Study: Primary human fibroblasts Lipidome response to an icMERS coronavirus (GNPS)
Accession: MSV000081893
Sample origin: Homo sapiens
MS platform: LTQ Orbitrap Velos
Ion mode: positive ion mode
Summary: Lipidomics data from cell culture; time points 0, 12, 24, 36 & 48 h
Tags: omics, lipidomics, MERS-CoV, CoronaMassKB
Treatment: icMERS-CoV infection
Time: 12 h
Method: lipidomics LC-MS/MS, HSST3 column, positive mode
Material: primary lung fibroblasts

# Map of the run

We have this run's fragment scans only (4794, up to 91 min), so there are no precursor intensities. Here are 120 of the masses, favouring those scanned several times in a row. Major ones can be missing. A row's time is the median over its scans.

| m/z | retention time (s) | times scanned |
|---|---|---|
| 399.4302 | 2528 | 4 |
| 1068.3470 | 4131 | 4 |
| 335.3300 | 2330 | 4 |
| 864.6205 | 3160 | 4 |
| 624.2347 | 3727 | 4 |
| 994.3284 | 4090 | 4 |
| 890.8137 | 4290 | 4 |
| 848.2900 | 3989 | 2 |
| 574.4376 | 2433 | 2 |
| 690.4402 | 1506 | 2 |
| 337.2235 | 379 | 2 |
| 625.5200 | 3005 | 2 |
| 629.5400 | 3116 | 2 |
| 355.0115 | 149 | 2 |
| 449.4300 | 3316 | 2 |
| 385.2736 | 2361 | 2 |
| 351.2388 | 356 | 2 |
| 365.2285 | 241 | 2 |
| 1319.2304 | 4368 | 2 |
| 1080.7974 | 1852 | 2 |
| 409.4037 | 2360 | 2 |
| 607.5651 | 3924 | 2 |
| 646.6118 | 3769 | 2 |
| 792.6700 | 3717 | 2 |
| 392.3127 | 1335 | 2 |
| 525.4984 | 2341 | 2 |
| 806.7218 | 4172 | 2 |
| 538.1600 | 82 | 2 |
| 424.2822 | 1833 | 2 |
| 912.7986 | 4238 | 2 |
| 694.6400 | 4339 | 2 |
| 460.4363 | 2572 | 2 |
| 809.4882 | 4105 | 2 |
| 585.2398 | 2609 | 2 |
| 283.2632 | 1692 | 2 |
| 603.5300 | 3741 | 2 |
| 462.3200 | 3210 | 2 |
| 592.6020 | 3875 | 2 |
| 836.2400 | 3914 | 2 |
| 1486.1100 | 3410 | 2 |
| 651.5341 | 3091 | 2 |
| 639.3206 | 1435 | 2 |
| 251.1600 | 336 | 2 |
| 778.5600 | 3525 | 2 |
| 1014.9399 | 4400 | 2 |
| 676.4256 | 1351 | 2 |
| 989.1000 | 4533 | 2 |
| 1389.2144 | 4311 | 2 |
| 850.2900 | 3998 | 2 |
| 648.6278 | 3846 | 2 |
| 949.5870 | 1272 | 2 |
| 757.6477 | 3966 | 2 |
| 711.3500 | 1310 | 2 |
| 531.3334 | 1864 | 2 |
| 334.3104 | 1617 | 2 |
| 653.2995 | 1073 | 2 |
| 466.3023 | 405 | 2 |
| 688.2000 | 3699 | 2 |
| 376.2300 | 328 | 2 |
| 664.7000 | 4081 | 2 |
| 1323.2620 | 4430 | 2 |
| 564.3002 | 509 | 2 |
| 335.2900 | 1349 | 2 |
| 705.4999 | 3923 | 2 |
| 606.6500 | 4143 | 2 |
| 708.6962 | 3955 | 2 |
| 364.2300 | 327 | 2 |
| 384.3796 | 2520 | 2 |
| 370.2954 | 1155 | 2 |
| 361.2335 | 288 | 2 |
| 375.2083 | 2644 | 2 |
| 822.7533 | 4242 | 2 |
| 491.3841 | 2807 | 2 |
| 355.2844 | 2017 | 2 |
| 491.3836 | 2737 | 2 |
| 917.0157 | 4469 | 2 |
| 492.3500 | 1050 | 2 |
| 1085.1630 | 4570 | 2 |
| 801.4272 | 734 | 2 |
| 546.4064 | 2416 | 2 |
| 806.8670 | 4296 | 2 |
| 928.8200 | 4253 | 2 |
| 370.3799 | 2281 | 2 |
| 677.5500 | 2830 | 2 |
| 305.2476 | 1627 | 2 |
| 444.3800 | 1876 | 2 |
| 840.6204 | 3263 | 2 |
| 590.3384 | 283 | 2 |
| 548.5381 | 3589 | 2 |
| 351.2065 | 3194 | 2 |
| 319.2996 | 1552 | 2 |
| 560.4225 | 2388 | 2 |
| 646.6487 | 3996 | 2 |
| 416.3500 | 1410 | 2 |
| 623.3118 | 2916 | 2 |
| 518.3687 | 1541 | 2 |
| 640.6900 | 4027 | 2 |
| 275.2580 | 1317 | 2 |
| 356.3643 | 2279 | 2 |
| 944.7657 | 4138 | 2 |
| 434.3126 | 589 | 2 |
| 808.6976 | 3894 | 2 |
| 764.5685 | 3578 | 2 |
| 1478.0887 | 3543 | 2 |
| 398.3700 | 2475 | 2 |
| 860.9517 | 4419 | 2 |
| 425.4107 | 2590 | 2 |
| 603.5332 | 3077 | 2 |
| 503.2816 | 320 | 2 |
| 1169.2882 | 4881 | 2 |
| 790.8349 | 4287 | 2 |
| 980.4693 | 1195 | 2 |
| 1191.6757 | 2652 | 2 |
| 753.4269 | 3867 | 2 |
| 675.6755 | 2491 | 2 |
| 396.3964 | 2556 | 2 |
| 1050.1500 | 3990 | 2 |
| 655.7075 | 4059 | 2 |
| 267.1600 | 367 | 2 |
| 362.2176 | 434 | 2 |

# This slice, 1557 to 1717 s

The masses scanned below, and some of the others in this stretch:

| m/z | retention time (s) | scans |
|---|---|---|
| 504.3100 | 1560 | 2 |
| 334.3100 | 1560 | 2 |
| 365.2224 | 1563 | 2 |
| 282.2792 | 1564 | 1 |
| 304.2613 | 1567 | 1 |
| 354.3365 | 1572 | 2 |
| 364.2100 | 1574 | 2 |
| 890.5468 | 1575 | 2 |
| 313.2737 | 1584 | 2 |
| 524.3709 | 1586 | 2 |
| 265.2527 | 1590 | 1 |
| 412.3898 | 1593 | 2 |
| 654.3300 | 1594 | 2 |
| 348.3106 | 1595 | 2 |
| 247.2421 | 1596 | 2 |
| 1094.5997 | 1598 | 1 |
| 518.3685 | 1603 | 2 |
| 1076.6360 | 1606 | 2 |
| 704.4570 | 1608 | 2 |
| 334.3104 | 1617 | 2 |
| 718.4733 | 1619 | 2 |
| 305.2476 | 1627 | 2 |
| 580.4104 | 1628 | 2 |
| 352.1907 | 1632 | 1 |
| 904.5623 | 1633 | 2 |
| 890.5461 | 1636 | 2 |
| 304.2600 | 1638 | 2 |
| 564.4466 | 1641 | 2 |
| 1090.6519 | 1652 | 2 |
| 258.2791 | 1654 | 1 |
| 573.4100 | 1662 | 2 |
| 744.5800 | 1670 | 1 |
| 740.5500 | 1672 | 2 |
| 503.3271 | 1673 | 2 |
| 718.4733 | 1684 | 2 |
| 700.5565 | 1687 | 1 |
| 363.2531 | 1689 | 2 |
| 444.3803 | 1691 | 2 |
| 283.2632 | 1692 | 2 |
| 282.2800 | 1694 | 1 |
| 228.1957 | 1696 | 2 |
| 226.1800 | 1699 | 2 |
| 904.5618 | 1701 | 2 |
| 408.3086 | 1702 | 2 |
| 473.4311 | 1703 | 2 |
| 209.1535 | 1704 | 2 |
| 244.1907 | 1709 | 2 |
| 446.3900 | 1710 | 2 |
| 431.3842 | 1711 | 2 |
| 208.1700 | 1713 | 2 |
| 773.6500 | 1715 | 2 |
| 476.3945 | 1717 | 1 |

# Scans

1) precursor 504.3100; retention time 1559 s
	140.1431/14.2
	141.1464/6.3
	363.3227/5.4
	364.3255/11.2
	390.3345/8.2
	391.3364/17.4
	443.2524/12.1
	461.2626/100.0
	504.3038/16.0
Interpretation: Probably LPE 18:0, C23H48NO7P, as [M+Na]+. (p = 0.86).
Assigned peaks: 504.3038: C23H48NNaO7P+ (precursor) | 461.2626: C21H43NaO7P+ (C2H5N lost) | 443.2524: C21H41NaO6P+ (C2H7NO lost) | 363.3227: C22H44NaO2+ | 140.1431: C9H18N+

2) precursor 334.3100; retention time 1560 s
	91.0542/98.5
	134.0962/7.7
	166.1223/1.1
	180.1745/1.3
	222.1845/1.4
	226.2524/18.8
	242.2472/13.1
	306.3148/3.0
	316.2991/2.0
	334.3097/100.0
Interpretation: Ion formula C22H40NO+; adduct and structure open. (p = 1.00). Class: Benzene and substituted derivatives.
Assigned peaks: 334.3097: C22H40NO+ (precursor) | 242.2472: C15H32NO+ (C7H8 lost) | 226.2524: C15H32N+ | 134.0962: C9H12N+ | 91.0542: C7H7+

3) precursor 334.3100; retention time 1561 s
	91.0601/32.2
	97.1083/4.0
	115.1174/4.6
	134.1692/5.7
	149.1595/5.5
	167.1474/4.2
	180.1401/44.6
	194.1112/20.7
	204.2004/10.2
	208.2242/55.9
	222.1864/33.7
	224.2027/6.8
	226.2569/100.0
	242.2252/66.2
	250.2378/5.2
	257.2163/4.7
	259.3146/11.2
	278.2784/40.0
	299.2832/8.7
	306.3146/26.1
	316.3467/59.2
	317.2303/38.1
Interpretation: Ion formula probably C22H40NO+.

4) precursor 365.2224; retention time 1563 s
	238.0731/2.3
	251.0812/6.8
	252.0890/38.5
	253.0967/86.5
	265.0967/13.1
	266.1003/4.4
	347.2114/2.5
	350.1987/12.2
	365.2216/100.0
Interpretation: [M+H]+ of C23H28N2O2; a weak lead is 1-(methylamino)-4-(octylamino)anthracene-9,10-dione, CCCCCCCCNc1ccc(NC)c2c1C(=O)c1ccccc1C2=O or something close to it. (p = 0.51). Class: Anthracenes.
Chance of each structure for C23H28N2O2 [M+H]+: 1-(methylamino)-4-(octylamino)anthracene-9,10-dione, CCCCCCCCNc1ccc(NC)c2c1C(=O)c1ccccc1C2=O: 30% | 1-(2-ethylhexylamino)-4-(methylamino)anthracene-9,10-dione, CCCCC(CC)CNc1ccc(NC)c2c1C(=O)c1ccccc1C2=O: 3% | something else: 67%
Assigned peaks: 365.2216: C23H29N2O2+ (precursor) | 350.1987: C22H26N2O2+• | 265.0967: C16H13N2O2+ | 253.0967: C15H13N2O2+ | 252.0890: C15H12N2O2+• | 251.0812: C15H11N2O2+

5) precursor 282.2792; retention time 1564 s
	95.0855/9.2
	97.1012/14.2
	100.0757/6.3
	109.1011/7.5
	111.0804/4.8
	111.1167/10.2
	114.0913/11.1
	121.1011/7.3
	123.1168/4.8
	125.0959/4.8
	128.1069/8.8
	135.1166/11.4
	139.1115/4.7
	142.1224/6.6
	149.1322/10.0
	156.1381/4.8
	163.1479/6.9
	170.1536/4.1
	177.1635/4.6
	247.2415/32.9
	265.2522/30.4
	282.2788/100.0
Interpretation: Lipid FA 18:1 amide (C18H35NO, [M+H]+), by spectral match. Compound class: fatty acid amide.
Assigned peaks: 282.2788: C18H36NO+ (precursor) | 265.2522: C18H33O+ (NH3 lost) | 247.2415: C18H31+ (H2O + NH3 lost) | 170.1536: C10H20NO+ | 156.1381: C9H18NO+ | 149.1322: C11H17+ | 142.1224: C8H16NO+ | 139.1115: C9H15O+ | 135.1166: C10H15+ | 128.1069: C7H14NO+ | 125.0959: C8H13O+ | 123.1168: C9H15+ | 121.1011: C9H13+ | 114.0913: C6H12NO+ | 111.1167: C8H15+ | 111.0804: C7H11O+ | 109.1011: C8H13+ | 100.0757: C5H10NO+ | 97.1012: C7H13+ | 95.0855: C7H11+

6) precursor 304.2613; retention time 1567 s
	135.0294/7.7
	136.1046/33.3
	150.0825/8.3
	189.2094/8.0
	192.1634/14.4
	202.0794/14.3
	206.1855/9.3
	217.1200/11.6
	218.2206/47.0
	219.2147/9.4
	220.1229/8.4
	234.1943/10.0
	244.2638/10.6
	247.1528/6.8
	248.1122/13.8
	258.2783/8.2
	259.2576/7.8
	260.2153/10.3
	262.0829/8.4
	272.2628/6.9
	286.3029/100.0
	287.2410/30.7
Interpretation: Ion formula C18H35NNaO+; adduct and structure open. Another ion of the same compound would help confirm this.

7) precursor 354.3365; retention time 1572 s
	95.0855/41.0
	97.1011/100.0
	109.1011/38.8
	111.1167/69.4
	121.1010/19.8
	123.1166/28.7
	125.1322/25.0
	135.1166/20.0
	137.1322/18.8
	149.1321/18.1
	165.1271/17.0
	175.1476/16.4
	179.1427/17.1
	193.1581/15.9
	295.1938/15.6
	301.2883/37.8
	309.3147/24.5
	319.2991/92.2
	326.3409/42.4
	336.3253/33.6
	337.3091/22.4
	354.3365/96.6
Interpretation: Ion C22H44NO2+, likely [M+H]+ of C22H43NO2; structure open. (p = 0.71).
Assigned peaks: 354.3365: C22H44NO2+ (precursor) | 337.3091: C22H41O2+ (NH3 lost) | 336.3253: C22H42NO+ (H2O lost) | 326.3409: C21H44NO+ (CO lost) | 319.2991: C22H39O+ (H2O + NH3 lost) | 309.3147: C21H41O+ (CH3NO lost) | 301.2883: C22H37+ (2 H2O + NH3 lost) | 193.1581: C13H21O+ | 179.1427: C12H19O+ | 175.1476: C13H19+ | 165.1271: C11H17O+ | 149.1321: C11H17+ | 137.1322: C10H17+ | 135.1166: C10H15+ | 125.1322: C9H17+ | 123.1166: C9H15+ | 121.1010: C9H13+ | 111.1167: C8H15+ | 109.1011: C8H13+ | 97.1011: C7H13+ | 95.0855: C7H11+

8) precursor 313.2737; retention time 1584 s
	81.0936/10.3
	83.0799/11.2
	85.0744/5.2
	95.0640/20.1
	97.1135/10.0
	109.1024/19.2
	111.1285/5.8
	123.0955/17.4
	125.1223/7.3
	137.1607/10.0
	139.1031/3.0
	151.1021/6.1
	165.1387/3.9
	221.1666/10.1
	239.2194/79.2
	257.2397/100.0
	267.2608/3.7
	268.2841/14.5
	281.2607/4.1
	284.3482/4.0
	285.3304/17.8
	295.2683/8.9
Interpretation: Ion formula C19H37O3+; adduct and structure open. This scan alone may not settle the call. Much of the strong signal is not assigned to this ion.

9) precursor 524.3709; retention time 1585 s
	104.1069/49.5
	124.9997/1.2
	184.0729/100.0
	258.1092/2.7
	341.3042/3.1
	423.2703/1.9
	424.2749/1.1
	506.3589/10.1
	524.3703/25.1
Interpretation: Level 3: LPC 18:0 | C26H54NO7P | [M+H]+.
Assigned peaks: 524.3703: C26H55NO7P+ (precursor) | 506.3589: C26H53NO6P+ (H2O lost) | 184.0729: C5H15NO4P+ | 104.1069: C5H14NO+

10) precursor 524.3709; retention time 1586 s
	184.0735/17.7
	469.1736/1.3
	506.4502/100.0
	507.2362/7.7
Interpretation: Ion formula C26H55NO7P+; adduct and structure open. Much of the strong signal is not assigned to this ion.

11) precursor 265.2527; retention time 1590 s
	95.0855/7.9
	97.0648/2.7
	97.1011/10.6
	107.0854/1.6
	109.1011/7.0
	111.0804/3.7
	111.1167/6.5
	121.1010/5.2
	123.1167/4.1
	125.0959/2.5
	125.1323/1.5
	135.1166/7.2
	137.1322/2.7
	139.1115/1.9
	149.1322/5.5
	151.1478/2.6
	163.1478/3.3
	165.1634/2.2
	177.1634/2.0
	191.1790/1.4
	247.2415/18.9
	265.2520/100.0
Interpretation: Ion formula C18H33O+; adduct and structure open. (p = 1.00). Class: Fatty Acyls.
Assigned peaks: 265.2520: C18H33O+ (precursor) | 247.2415: C18H31+ (H2O lost) | 191.1790: C14H23+ (C4H10O lost) | 177.1634: C13H21+ (C5H12O lost) | 165.1634: C12H21+ | 163.1478: C12H19+ | 151.1478: C11H19+ | 149.1322: C11H17+ | 139.1115: C9H15O+ | 137.1322: C10H17+ | 135.1166: C10H15+ | 125.1323: C9H17+ | 125.0959: C8H13O+ | 123.1167: C9H15+ | 121.1010: C9H13+ | 111.1167: C8H15+ | 111.0804: C7H11O+ | 109.1011: C8H13+ | 107.0854: C8H11+ | 97.1011: C7H13+ | 97.0648: C6H9O+ | 95.0855: C7H11+

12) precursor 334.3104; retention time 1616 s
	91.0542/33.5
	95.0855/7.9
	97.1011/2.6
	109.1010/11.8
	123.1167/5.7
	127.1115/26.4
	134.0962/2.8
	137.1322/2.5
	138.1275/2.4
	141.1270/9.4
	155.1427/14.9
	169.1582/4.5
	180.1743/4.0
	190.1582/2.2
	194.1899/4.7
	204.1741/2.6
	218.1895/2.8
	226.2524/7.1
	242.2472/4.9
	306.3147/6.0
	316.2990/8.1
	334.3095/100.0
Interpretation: Ion formula C22H40NO+; adduct and structure open. (p = 0.98).
Assigned peaks: 334.3095: C22H40NO+ (precursor) | 316.2990: C22H38N+ (H2O lost) | 306.3147: C21H40N+ (CO lost) | 242.2472: C15H32NO+ (C7H8 lost) | 226.2524: C15H32N+ | 218.1895: C15H24N+ | 204.1741: C14H22N+ | 194.1899: C13H24N+ | 190.1582: C13H20N+ | 180.1743: C12H22N+ | 169.1582: C11H21O+ | 155.1427: C10H19O+ | 141.1270: C9H17O+ | 138.1275: C9H16N+ | 137.1322: C10H17+ | 134.0962: C9H12N+ | 127.1115: C8H15O+ | 123.1167: C9H15+ | 109.1010: C8H13+ | 97.1011: C7H13+ | 95.0855: C7H11+ | 91.0542: C7H7+

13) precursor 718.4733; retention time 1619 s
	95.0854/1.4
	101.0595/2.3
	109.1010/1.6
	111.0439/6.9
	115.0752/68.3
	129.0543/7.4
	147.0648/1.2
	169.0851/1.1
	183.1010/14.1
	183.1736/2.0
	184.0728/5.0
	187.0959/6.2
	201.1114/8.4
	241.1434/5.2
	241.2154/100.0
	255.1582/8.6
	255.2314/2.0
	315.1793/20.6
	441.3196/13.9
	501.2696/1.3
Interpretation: Tentative formulas, best first: C37H68NO12+ 0.16.

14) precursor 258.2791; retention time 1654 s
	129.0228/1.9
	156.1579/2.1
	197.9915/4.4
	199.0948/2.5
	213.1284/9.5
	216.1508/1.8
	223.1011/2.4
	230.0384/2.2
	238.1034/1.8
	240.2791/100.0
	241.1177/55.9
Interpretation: Ion formula probably C16H36NO+.

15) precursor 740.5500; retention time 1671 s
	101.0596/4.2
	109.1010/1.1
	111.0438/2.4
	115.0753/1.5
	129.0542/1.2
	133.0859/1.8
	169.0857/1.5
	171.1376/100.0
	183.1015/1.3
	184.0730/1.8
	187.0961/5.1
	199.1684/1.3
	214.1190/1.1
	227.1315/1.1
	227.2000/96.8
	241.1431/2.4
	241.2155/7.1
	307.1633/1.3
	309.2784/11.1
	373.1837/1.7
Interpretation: Ion C38H78NO12+, likely [M+NH4]+ of C38H74O12; structure open. (p = 0.95). Class: Glycerolipids.
Chance of each structure for C38H74O12 [M+NH4]+: CCCCCCCCCCCC(=O)OCCOCCOCCOCCOCCOCCOCCOCCOCCOC(=O)CCCCCCC: 62% | CCCCCCCCCCCC(=O)OCCOCCOCCOCCOCCOCCOCCOCCOCCOC(=O)C(CC)CCCC: 6% | something else: 32%
Assigned peaks: 309.2784: C20H37O2+ | 241.2155: C15H29O2+ | 227.2000: C14H27O2+ | 187.0961: C9H15O4+ | 171.1376: C10H19O2+ | 101.0596: C5H9O2+

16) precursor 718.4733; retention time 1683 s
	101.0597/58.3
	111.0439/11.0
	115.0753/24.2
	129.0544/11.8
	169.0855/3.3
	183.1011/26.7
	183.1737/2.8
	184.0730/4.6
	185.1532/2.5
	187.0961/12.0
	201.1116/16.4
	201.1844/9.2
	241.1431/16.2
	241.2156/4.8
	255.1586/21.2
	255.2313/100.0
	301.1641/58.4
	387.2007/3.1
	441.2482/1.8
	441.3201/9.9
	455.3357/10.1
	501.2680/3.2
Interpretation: Ion C37H68NO12+, likely [M+NH4]+ of C37H64O12; structure open. (p = 0.73).
Assigned peaks: 455.3357: C26H47O6+ | 441.3201: C25H45O6+ | 301.1641: C15H25O6+ | 255.2313: C16H31O2+ | 255.1586: C14H23O4+ | 241.2156: C15H29O2+ | 241.1431: C13H21O4+ | 201.1844: C12H25O2+ | 201.1116: C10H17O4+ | 187.0961: C9H15O4+ | 183.1011: C10H15O3+ | 129.0544: C6H9O3+ | 115.0753: C6H11O2+ | 111.0439: C6H7O2+ | 101.0597: C5H9O2+

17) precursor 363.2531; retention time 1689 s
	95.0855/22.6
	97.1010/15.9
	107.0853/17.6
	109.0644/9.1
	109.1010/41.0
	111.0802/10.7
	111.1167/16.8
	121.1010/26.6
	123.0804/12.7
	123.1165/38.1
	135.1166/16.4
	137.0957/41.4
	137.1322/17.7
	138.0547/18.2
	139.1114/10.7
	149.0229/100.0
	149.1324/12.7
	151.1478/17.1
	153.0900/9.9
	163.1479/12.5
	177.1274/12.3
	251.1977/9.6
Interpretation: Ion C22H35O4+, likely [M+H]+ of C22H34O4; structure open. (p = 0.91).
Assigned peaks: 177.1274: C12H17O+ | 163.1479: C12H19+ | 153.0900: C9H13O2+ | 151.1478: C11H19+ | 149.1324: C11H17+ | 149.0229: C8H5O3+ | 139.1114: C9H15O+ | 137.1322: C10H17+ | 137.0957: C9H13O+ | 135.1166: C10H15+ | 123.1165: C9H15+ | 123.0804: C8H11O+ | 121.1010: C9H13+ | 111.1167: C8H15+ | 111.0802: C7H11O+ | 109.1010: C8H13+ | 109.0644: C7H9O+ | 107.0853: C8H11+ | 97.1010: C7H13+ | 95.0855: C7H11+

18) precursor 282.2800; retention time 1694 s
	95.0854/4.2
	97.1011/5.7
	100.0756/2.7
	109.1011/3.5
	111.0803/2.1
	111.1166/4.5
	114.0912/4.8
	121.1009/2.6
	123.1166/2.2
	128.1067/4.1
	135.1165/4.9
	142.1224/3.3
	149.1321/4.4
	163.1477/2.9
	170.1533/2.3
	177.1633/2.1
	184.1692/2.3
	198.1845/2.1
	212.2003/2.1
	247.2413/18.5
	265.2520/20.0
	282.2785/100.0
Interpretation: Lipid FA 18:1 amide (C18H35NO, [M+H]+), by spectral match.
Assigned peaks: 282.2785: C18H36NO+ (precursor) | 265.2520: C18H33O+ (NH3 lost) | 247.2413: C18H31+ (H2O + NH3 lost) | 212.2003: C13H26NO+ (C5H10 lost) | 198.1845: C12H24NO+ (C6H12 lost) | 184.1692: C11H22NO+ (C7H14 lost) | 170.1533: C10H20NO+ | 149.1321: C11H17+ | 142.1224: C8H16NO+ | 135.1165: C10H15+ | 128.1067: C7H14NO+ | 123.1166: C9H15+ | 121.1009: C9H13+ | 114.0912: C6H12NO+ | 111.1166: C8H15+ | 111.0803: C7H11O+ | 109.1011: C8H13+ | 100.0756: C5H10NO+ | 97.1011: C7H13+ | 95.0854: C7H11+

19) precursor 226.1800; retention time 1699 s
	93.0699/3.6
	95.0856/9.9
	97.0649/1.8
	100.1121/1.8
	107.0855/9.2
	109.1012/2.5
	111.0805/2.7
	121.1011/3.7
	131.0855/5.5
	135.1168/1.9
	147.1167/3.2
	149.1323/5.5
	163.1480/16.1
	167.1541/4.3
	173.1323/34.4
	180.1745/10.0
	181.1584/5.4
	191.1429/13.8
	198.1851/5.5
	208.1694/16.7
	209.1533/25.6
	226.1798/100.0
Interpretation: Ion formula C13H24NO2+; adduct and structure open. (p = 1.00).
Assigned peaks: 226.1798: C13H24NO2+ (precursor) | 209.1533: C13H21O2+ (NH3 lost) | 208.1694: C13H22NO+ (H2O lost) | 198.1851: C12H24NO+ (CO lost) | 191.1429: C13H19O+ (H2O + NH3 lost) | 181.1584: C12H21O+ (CH3NO lost) | 180.1745: C12H22N+ (CH2O2 lost) | 173.1323: C13H17+ (2 H2O + NH3 lost) | 163.1480: C12H19+ (CH5NO2 lost) | 149.1323: C11H17+ (C2H7NO2 lost) | 147.1167: C11H15+ | 135.1168: C10H15+ (C3H9NO2 lost) | 131.0855: C10H11+ | 121.1011: C9H13+ | 111.0805: C7H11O+ | 109.1012: C8H13+ | 107.0855: C8H11+ | 100.1121: C6H14N+ | 97.0649: C6H9O+ | 95.0856: C7H11+ | 93.0699: C7H9+

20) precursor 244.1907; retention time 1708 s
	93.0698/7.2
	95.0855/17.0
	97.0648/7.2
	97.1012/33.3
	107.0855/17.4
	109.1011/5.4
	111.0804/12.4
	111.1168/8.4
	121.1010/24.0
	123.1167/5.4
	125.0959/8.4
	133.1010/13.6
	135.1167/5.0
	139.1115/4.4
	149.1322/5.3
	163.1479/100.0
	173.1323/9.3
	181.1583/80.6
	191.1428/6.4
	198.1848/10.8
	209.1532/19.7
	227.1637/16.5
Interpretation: Ion formula C13H26NO3+; adduct and structure open. (p = 1.00).
Assigned peaks: 227.1637: C13H23O3+ (NH3 lost) | 209.1532: C13H21O2+ (H2O + NH3 lost) | 198.1848: C12H24NO+ (CH2O2 lost) | 191.1428: C13H19O+ (2 H2O + NH3 lost) | 181.1583: C12H21O+ (CH5NO2 lost) | 173.1323: C13H17+ | 163.1479: C12H19+ | 149.1322: C11H17+ | 139.1115: C9H15O+ | 135.1167: C10H15+ | 133.1010: C10H13+ | 125.0959: C8H13O+ | 123.1167: C9H15+ | 121.1010: C9H13+ | 111.1168: C8H15+ | 111.0804: C7H11O+ | 109.1011: C8H13+ | 107.0855: C8H11+ | 97.1012: C7H13+ | 97.0648: C6H9O+ | 95.0855: C7H11+ | 93.0698: C7H9+

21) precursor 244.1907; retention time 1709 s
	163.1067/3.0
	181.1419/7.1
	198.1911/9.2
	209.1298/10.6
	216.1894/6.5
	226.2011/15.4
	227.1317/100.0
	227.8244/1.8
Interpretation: Ion formula probably C13H26NO3+. This scan alone may not settle the call. Much of the strong signal is not assigned to this ion.

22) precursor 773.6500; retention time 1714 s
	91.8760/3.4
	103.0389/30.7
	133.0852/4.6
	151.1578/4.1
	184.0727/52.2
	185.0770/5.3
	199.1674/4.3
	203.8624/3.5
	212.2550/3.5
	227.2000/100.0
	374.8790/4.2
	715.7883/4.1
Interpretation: Level 3: SM 39:1;O2 | C44H89N2O6P | [M+H]+.
Assigned peaks: 227.2000: C14H27O2+ | 184.0727: C5H15NO4P+ | 103.0389: C4H7O3+

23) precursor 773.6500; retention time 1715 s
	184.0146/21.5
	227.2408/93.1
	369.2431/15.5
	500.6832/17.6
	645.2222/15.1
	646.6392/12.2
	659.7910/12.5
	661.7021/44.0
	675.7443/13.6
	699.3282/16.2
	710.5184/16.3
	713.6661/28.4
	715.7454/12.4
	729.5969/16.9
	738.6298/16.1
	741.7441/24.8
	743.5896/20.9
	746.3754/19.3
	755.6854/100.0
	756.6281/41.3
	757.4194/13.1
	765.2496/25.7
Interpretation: Ion formula probably C44H90N2O6P+. This scan alone may not settle the call. Much of the strong signal is not assigned to this ion.

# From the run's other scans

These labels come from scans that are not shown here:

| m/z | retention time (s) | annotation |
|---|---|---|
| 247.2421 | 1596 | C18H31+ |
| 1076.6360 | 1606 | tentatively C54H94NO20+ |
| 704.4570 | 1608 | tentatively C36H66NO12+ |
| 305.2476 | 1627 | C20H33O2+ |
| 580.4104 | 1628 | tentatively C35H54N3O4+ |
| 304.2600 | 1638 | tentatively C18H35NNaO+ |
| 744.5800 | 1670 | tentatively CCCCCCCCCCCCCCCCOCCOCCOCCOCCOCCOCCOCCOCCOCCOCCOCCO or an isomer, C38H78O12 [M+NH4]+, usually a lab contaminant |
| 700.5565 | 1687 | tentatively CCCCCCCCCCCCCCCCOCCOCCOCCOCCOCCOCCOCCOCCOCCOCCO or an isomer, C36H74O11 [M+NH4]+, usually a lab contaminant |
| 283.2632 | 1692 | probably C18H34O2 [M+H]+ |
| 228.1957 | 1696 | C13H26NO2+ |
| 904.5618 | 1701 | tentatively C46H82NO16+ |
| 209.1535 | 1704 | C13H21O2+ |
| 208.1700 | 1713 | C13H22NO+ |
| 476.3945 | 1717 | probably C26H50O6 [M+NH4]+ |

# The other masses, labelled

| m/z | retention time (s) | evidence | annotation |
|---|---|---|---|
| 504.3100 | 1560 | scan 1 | likely LPE 18:0, C23H48NO7P [M+Na]+ |
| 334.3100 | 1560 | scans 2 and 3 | C22H40NO+ |
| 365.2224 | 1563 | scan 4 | tentatively 1-(methylamino)-4-(octylamino)anthracene-9,10-dione or an isomer, C23H28N2O2 [M+H]+, usually a lab contaminant |
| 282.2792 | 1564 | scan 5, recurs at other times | putatively FA 18:1 amide, C18H35NO [M+H]+, usually a lab contaminant (perhaps background, or a peak's tail) |
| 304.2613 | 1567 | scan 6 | probably C18H35NNaO+ |
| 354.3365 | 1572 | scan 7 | probably C22H43NO2 [M+H]+ |
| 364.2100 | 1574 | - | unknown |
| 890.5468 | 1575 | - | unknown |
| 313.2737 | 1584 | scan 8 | probably C19H37O3+ (the spectrum may be mixed) |
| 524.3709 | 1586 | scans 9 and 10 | LPC 18:0, C26H54NO7P [M+H]+ |
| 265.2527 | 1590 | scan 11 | C18H33O+ |
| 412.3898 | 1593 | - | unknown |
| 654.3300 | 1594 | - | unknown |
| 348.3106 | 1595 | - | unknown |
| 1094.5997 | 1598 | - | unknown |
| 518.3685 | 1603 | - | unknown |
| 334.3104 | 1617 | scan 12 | C22H40NO+ |
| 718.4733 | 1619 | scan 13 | unknown |
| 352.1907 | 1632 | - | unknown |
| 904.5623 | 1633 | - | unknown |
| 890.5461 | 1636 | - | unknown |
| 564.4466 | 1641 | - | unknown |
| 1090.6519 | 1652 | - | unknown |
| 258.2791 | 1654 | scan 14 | tentatively C16H36NO+ |
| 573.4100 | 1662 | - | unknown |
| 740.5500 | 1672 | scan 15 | probably C38H74O12 [M+NH4]+ |
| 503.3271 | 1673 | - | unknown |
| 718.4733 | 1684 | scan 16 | probably C37H64O12 [M+NH4]+ |
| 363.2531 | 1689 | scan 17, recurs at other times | probably C22H34O4 [M+H]+ (perhaps background, or a peak's tail) |
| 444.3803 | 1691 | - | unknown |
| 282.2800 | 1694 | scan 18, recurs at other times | putatively FA 18:1 amide, C18H35NO [M+H]+, usually a lab contaminant (perhaps background, or a peak's tail) |
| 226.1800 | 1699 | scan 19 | C13H24NO2+ |
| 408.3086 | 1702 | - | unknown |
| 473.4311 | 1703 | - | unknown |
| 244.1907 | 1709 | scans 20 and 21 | C13H26NO3+ |
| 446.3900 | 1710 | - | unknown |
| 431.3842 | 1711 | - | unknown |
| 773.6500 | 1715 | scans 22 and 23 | SM 39:1;O2, C44H89N2O6P [M+H]+ |